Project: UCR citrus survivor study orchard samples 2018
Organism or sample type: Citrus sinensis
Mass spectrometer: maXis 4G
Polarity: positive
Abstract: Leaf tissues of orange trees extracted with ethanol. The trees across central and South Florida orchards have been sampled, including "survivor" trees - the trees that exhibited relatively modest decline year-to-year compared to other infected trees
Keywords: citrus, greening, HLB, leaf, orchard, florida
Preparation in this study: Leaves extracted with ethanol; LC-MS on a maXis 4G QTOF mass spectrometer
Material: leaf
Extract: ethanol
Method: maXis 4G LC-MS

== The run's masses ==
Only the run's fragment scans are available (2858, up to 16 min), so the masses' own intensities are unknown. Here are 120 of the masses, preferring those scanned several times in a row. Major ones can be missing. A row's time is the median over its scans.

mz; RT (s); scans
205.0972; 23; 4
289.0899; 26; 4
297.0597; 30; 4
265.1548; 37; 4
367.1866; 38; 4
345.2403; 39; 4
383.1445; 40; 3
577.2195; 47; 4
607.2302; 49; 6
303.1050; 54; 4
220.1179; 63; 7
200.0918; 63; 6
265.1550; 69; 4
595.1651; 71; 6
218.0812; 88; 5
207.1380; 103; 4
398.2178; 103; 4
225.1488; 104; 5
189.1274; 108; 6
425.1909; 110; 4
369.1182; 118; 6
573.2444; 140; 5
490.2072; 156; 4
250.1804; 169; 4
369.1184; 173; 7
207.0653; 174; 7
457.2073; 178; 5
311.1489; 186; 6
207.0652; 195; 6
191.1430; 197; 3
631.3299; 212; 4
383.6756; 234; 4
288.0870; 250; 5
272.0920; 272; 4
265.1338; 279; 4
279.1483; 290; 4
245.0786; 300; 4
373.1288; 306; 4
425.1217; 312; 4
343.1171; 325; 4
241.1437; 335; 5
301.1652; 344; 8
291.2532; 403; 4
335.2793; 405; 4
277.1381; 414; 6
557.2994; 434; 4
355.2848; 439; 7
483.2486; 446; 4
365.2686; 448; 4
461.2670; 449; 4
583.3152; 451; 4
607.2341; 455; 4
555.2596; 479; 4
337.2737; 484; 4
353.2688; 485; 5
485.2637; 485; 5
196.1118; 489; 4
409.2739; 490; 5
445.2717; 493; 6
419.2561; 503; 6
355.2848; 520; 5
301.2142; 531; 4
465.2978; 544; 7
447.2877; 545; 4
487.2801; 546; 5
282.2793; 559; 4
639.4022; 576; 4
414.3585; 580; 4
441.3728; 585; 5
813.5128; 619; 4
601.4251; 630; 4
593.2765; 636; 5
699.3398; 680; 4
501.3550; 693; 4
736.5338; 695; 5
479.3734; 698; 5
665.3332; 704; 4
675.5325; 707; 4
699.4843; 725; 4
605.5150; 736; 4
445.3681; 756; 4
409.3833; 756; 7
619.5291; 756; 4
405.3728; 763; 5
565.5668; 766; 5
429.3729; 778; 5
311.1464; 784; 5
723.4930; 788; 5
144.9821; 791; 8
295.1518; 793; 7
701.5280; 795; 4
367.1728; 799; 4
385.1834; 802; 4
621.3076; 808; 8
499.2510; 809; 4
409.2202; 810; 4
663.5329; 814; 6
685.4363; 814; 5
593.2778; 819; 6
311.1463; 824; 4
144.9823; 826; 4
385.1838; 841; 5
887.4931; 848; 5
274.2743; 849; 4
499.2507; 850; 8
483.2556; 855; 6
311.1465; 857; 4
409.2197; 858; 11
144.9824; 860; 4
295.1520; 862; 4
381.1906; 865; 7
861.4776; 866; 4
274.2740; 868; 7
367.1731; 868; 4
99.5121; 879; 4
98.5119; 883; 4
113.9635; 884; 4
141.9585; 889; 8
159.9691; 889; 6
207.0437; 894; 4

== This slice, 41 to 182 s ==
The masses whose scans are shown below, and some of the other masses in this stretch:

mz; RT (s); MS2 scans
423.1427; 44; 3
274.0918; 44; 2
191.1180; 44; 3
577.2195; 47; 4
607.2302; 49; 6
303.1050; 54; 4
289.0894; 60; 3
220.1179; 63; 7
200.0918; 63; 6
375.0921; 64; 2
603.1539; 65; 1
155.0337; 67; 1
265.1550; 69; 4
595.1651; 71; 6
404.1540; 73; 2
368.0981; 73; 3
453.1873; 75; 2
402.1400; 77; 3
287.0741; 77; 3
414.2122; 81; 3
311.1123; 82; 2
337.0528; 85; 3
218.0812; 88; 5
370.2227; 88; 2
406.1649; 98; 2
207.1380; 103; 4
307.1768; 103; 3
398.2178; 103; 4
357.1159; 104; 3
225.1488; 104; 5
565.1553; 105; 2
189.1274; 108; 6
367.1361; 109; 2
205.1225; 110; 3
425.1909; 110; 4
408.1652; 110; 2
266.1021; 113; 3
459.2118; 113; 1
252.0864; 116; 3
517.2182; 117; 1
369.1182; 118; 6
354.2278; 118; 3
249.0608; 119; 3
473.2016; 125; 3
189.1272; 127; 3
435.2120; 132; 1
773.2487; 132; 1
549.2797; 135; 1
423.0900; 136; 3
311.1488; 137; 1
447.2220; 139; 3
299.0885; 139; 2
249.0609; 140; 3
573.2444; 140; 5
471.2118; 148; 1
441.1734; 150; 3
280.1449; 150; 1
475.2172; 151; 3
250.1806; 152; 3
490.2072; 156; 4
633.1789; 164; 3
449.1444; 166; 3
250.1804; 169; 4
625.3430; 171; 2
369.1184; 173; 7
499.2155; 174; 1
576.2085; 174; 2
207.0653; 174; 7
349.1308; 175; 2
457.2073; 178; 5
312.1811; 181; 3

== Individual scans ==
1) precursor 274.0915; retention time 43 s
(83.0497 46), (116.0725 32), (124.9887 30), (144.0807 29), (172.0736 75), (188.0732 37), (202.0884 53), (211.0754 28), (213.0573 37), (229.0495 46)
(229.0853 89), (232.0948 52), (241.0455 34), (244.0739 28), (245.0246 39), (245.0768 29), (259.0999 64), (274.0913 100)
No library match. No confident formula. Low-mass fragments fit 144.0807 C10H10N+, 83.0497 C5H7O+.

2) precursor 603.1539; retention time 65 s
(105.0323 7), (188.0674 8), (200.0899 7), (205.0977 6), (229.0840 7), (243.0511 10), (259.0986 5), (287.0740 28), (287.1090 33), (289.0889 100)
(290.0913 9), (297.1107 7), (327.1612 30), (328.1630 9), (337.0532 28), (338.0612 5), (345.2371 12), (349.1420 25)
Best ion formula, uncertain: C23H32NaO17+.
Assigned peaks:
- 337.0532: C13H14NaO9+
- 297.1107: C18H17O4+
- 289.0889: C10H18NaO8+
- 287.1090: C11H20NaO7+
- 287.0740: C10H16NaO8+
- 229.0840: C12H14NaO3+

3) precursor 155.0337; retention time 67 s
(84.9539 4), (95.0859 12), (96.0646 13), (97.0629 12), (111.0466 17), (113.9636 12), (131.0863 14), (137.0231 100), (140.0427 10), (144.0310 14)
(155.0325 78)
Likely formula C7H6O4 ([M+H]+, ion C7H7O4+).

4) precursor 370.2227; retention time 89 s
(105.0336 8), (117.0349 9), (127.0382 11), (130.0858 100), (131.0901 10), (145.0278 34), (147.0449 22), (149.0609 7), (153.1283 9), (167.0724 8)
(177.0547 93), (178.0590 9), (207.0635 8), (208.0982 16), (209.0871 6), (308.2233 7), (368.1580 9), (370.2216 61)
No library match. Tentative formulas, best first: C19H32NO6+, score 0.93. Top candidate: [M+H]+ of C19H31NO6. Under C19H32NO6+: assigned product ions: 177.0547 C10H9O3+, 147.0449 C9H7O2+, 145.0278 C9H5O2+, 130.0858 C6H12NO2+, 127.0382 C6H7O3+, 105.0336 C7H5O+.

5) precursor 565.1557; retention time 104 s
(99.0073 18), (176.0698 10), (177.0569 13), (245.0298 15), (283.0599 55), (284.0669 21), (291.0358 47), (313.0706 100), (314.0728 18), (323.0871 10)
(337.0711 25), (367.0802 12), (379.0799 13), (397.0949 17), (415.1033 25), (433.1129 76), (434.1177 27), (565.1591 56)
Formula C26H28O14, ion [M+H]+. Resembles Isovitexin 2''-O-arabinoside (O=c1cc(-c2ccc(O)cc2)oc2cc(O)c(C3OC(CO)C(O)C(O)C3OC3OCC(O)C(O)C3O)c(O)c12) but not peak for peak; possibly an isomer. The isomer O=c1c(-c2ccc(O)cc2)coc2c(C3OC(CO)C(O)C(OC4OCC(O)C(O)C4O)C3O)c(O)cc(O)c12 fits about as well. Class: Flavonoids.
Assigned peaks:
- 565.1591: C26H29O14+ (precursor)
- 433.1129: C21H21O10+
- 415.1033: C21H19O9+
- 367.0802: C20H15O7+
- 337.0711: C19H13O6+
- 313.0706: C17H13O6+
- 284.0669: C16H12O5+•
- 283.0599: C16H11O5+

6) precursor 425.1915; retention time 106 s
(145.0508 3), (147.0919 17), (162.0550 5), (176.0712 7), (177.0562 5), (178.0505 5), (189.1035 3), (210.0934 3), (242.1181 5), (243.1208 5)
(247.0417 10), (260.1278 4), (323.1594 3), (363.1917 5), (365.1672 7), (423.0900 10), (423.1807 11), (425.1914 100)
The ion is C20H29N2O8+. This ion alone may not settle the call.
Assigned peaks:
- 425.1914: C20H29N2O8+ (precursor)
- 363.1917: C19H27N2O5+
- 323.1594: C16H23N2O5+
- 260.1278: C15H18NO3+
- 242.1181: C15H16NO2+
- 178.0505: C9H8NO3+
- 177.0562: C13H7N+•
- 176.0712: C10H10NO2+
- 162.0550: C9H8NO2+
- 147.0919: C9H11N2+

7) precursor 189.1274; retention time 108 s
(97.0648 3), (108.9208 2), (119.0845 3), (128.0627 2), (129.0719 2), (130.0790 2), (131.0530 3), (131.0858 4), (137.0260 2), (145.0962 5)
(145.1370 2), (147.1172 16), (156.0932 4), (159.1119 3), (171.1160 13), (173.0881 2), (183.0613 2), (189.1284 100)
The ion is C13H17O+.
Assigned peaks:
- 189.1284: C13H17O+ (precursor)
- 171.1160: C13H15+
- 156.0932: C12H12+•
- 147.1172: C11H15+
- 131.0858: C10H11+
- 128.0627: C10H8+•
- 119.0845: C9H11+
- 97.0648: C6H9O+
Possible structures for C13H16O [M+H]+ (probability):
- 5-ethenyl-4a-methyl-3,4,7,8-tetrahydronaphthalen-2-one, C=CC1=CCCC2=CC(=O)CCC12C, p=0.14
- 2-methyl-3-prop-2-enyl-1,6,7,7a-tetrahydroinden-5-one, C=CCC1=C(C)CC2CCC(=O)C=C12, p=0.13
- 4-(2,3,5-trimethylphenyl)but-3-en-2-one, CC(=O)C=Cc1cc(C)cc(C)c1C, p=0.08
- 4-(2,3,4-trimethylphenyl)but-3-en-2-one, CC(=O)C=Cc1ccc(C)c(C)c1C, p=0.04
- something else, p=0.61

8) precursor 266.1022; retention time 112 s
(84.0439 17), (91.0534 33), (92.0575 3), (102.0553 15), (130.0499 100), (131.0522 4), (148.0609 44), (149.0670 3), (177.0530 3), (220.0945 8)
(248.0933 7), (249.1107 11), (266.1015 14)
[M+H]+, C13H15NO5, O=C(O)CCC(NC(=O)Cc1ccccc1)C(=O)O, N-Phenylacetylglutamic acid [level 2]. Class: Organic acids and derivatives > Carboxylic acids and derivatives.
Assigned peaks:
- 266.1015: C13H16NO5+ (precursor)
- 148.0609: C5H10NO4+
- 130.0499: C5H8NO3+
- 102.0553: C4H8NO2+
- 91.0534: C7H7+ benzyl/tropylium
- 84.0439: C4H6NO+

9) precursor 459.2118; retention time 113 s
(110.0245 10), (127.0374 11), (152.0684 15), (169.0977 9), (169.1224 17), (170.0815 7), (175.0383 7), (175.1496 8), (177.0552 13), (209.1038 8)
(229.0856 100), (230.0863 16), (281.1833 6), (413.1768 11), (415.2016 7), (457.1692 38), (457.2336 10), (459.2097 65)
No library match. No confident formula. Low-mass fragments fit 170.0815 C8H12NO3+, 169.1224 C10H17O2+.

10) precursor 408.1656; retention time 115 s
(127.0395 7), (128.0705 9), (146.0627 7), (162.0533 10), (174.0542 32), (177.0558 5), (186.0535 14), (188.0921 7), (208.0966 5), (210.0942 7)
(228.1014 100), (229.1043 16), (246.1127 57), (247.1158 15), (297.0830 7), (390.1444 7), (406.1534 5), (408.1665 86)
Likely formula C20H25NO8 ([M+H]+, ion C20H26NO8+).
Assigned peaks:
- 408.1665: C20H26NO8+ (precursor)
- 246.1127: C14H16NO3+
- 228.1014: C14H14NO2+
- 208.0966: C11H14NO3+
- 188.0921: C8H14NO4+
- 174.0542: C10H8NO2+
- 128.0705: C6H10NO2+
- 127.0395: C6H7O3+

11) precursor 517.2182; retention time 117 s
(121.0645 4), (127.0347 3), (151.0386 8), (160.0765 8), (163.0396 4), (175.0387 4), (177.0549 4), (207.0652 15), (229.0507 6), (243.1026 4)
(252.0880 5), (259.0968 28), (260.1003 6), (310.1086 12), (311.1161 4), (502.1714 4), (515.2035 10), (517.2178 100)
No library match. No confident formula. Low-mass fragments fit 121.0645 C8H9O+.

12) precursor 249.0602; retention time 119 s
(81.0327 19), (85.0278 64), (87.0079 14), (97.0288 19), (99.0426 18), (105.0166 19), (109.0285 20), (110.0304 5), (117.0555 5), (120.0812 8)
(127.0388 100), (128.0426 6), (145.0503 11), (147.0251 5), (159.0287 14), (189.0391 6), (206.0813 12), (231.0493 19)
[M+H-H2O]+ of C9H14O9; a weak lead is O=C(O)CC(=O)OCC1OC(O)C(O)C(O)C1O or something close to it.
Assigned peaks:
- 231.0493: C9H11O7+
- 189.0391: C7H9O6+
- 159.0287: C6H7O5+
- 145.0503: C6H9O4+
- 127.0388: C6H7O3+
- 117.0555: C5H9O3+
- 109.0285: C6H5O2+
- 97.0288: C5H5O2+
- 87.0079: C3H3O3+
- 85.0278: C4H5O2+
- 81.0327: C5H5O+

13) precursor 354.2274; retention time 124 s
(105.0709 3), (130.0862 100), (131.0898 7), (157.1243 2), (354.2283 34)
Best ion formula, uncertain: C19H32NO5+. A better scan would help confirm this.
Assigned peaks:
- 354.2283: C19H32NO5+ (precursor)
- 130.0862: C6H12NO2+
Possible structures for C19H31NO5 [M+H]+ (probability):
- CCC1(OC(=O)C2CCN(C(=O)OC3(C)CCCC3)CC2)CCCO1, p=0.11
- something else, p=0.89

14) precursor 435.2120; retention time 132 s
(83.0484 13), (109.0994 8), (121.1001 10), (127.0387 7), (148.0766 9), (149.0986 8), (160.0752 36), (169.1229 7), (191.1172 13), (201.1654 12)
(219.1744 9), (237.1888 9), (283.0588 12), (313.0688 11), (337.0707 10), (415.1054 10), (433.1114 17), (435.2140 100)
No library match. No confident formula. Low-mass fragments fit 127.0387 C6H7O3+.

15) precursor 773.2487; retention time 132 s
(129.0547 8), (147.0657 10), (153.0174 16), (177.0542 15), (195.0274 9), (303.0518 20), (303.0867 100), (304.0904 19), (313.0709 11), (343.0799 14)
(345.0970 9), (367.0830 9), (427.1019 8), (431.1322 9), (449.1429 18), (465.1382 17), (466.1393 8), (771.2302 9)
[M+H]+ of C34H44O20; a weak lead is COc1ccc(C2CC(=O)c3c(O)cc(OC4OC(COC5OC(C)C(O)C(O)C5O)C(O)C(O)C4OC4OC(CO)C(O)C(O)C4O)cc3O2)cc1O or something close to it. Likely class: Flavonoids.
Assigned peaks:
- 465.1382: C22H25O11+
- 449.1429: C22H25O10+
- 431.1322: C22H23O9+
- 427.1019: C22H19O9+
- 345.0970: C18H17O7+
- 343.0799: C18H15O7+
- 313.0709: C17H13O6+
- 303.0867: C16H15O6+
- 177.0542: C10H9O3+
- 153.0174: C7H5O4+
- 147.0657: C6H11O4+
- 129.0547: C6H9O3+

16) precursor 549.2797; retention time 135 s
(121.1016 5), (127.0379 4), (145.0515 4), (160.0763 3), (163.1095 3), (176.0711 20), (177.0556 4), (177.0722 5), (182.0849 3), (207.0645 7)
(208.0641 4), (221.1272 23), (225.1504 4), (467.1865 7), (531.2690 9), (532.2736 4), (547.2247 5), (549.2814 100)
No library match. No confident formula. Neutral losses: H2O to 531.2690. Low-mass fragments fit 121.1016 C9H13+.

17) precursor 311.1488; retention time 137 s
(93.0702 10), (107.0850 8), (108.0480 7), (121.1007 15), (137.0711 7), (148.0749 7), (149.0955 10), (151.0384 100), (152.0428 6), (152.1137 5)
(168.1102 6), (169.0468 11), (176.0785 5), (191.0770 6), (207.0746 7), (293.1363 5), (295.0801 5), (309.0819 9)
Likely formula C16H22O6 ([M+H]+, ion C16H23O6+).
Assigned peaks:
- 151.0384: C8H7O3+
- 149.0955: C10H13O+
- 121.1007: C9H13+
- 107.0850: C8H11+
- 93.0702: C7H9+

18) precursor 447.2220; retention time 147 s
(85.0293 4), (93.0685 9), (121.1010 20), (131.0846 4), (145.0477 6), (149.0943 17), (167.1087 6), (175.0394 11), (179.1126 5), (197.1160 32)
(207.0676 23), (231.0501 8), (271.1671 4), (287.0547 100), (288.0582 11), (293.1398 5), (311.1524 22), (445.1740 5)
Best ion formula, uncertain: C21H35O10+. A better scan would help confirm this. Some main peaks are unassigned, so the spectrum may be mixed.

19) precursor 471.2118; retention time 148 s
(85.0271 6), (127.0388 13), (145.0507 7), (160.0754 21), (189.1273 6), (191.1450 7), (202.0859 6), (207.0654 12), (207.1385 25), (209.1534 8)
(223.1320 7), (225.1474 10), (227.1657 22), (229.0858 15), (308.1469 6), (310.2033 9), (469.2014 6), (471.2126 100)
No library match. No confident formula. Low-mass fragments fit 145.0507 C7H5N4+, 127.0388 C6H7O3+.

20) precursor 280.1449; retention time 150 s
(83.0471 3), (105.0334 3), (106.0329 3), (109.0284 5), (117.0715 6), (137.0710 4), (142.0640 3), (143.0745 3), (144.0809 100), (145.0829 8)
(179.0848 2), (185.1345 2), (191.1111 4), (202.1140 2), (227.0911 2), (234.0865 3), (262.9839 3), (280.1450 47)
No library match. Tentative formulas, best first: C17H18N3O+, score 0.28. Low-mass fragments fit 144.0809 C10H10N+.

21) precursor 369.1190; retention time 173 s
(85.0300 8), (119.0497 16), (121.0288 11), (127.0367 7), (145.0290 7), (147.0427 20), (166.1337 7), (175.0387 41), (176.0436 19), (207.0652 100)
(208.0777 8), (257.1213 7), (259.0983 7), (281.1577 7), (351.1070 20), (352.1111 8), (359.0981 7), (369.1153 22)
Best ion formula, uncertain: C17H21O9+. Likely class: Cinnamic acids and derivatives.
Assigned peaks:
- 351.1070: C17H19O8+
- 207.0652: C11H11O4+
- 175.0387: C10H7O3+
- 145.0290: C9H5O2+
- 121.0288: C7H5O2+
- 119.0497: C8H7O+

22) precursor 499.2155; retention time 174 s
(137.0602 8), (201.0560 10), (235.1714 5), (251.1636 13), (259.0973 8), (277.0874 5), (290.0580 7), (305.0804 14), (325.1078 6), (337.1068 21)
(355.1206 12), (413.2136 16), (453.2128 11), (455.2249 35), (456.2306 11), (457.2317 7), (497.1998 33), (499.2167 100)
Best ion formula, uncertain: C22H36NaO11+. The call may need more than this one scan.

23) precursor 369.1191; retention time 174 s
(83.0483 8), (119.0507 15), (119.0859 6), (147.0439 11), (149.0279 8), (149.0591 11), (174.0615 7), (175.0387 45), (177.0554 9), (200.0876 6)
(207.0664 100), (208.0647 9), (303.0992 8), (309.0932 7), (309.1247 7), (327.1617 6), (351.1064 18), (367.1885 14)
The ion is C17H21O9+. A better scan would help confirm this.

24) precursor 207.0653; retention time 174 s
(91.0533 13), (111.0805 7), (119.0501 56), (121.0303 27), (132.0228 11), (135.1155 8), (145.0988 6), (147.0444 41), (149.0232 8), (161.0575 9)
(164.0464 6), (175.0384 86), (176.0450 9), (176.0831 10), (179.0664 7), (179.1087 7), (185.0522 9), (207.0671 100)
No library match. No confident formula. Neutral losses: CH4O to 175.0384, C2H4O2 to 147.0444.

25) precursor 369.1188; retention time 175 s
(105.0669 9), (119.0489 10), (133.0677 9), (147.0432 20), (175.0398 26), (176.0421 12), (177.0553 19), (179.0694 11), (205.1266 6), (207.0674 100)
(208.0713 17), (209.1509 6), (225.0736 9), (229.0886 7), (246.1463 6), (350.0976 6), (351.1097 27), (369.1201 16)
Likely formula C17H20O9 ([M+H]+, ion C17H21O9+).

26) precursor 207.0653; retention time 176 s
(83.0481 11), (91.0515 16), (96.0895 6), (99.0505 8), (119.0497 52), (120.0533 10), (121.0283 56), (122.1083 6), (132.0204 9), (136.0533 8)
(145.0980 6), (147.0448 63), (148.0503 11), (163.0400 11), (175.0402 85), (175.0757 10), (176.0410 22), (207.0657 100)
The ion is C11H11O4+. A better scan would help confirm this.
Assigned peaks:
- 207.0657: C11H11O4+ (precursor)
- 147.0448: C9H7O2+
- 121.0283: C7H5O2+
- 119.0497: C8H7O+
- 83.0481: C5H7O+

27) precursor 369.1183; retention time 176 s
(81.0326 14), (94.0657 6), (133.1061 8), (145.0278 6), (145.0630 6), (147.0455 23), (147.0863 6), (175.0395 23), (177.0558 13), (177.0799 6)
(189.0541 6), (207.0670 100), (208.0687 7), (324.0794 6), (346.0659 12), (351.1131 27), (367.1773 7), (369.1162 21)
Best ion formula, uncertain: C17H21O9+.

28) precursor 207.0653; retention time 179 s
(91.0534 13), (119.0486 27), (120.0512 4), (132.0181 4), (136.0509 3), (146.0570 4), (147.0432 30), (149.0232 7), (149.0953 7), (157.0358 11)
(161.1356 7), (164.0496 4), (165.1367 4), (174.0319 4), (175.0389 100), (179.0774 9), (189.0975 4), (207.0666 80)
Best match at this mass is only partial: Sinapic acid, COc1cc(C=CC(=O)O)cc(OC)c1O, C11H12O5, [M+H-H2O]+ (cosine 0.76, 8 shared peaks). Tentative formulas, best first: C11H11O4+, score 0.86. Under C11H11O4+: fragments: 175.0389 C10H7O3+, 149.0232 C8H5O3+, 147.0432 C9H7O2+, 119.0486 C8H7O+, 91.0534 C7H7+. Neutral losses: CH4O to 175.0389, C2H4O2 to 147.0432.

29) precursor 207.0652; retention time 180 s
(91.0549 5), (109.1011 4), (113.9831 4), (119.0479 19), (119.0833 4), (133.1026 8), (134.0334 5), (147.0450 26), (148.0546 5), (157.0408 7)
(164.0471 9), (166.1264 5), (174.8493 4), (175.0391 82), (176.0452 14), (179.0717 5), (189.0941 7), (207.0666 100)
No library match. No confident formula. Neutral losses: CH4O to 175.0391, C2H4O2 to 147.0450.

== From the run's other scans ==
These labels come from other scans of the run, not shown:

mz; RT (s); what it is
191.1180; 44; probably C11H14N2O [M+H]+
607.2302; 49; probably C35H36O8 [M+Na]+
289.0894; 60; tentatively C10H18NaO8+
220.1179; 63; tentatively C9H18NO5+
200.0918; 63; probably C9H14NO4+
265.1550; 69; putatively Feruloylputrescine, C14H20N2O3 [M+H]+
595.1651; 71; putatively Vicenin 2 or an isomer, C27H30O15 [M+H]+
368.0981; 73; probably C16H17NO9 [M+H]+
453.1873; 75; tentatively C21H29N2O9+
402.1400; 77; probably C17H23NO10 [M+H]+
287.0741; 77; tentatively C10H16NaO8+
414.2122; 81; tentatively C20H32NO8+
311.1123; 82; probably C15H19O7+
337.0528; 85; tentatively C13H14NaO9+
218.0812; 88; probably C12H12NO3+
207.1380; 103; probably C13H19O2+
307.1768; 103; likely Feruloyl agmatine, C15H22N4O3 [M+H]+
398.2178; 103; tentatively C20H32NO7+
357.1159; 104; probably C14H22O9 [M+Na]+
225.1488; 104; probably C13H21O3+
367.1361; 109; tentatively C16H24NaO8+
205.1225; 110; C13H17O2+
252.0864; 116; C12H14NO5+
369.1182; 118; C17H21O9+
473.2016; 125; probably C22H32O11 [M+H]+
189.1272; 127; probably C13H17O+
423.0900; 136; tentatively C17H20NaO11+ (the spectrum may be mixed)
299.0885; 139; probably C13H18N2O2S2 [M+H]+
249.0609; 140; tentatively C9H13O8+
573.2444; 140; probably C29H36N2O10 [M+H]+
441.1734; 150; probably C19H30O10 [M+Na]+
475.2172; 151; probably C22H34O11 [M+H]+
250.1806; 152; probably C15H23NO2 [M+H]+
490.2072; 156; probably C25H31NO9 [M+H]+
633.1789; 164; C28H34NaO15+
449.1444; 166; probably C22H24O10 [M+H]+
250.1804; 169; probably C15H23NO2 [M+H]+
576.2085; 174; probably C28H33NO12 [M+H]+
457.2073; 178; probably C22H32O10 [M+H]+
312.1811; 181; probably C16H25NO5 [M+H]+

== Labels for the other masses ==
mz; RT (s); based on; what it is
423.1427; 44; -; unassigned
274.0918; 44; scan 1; unassigned
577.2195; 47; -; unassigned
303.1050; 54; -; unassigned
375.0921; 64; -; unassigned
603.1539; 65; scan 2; tentatively C23H32NaO17+
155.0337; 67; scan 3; probably C7H6O4 [M+H]+
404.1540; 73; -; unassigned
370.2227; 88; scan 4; unassigned
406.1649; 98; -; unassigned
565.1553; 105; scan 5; tentatively Isovitexin 2''-O-arabinoside or an isomer, C26H28O14 [M+H]+
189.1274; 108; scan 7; C13H17O+
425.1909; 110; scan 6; probably C20H29N2O8+
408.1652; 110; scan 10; probably C20H25NO8 [M+H]+
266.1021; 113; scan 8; putatively N-Phenylacetylglutamic acid, C13H15NO5 [M+H]+
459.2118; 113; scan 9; unassigned
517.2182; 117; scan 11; unassigned
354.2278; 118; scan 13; tentatively C19H32NO5+
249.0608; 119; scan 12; tentatively O=C(O)CC(=O)OCC1OC(O)C(O)C(O)C1O or an isomer, C9H14O9 [M+H-H2O]+
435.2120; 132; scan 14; unassigned
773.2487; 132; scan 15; tentatively COc1ccc(C2CC(=O)c3c(O)cc(OC4OC(COC5OC(C)C(O)C(O)C5O)C(O)C(O)C4OC4OC(CO)C(O)C(O)C4O)cc3O2)cc1O or an isomer, C34H44O20 [M+H]+
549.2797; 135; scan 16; unassigned
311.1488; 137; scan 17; probably C16H22O6 [M+H]+
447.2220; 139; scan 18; tentatively C21H35O10+ (the spectrum may be mixed)
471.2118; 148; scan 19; unassigned
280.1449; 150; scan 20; unassigned
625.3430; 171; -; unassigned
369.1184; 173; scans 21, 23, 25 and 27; probably C17H20O9 [M+H]+
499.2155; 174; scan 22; tentatively C22H36NaO11+
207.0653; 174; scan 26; probably C11H11O4+
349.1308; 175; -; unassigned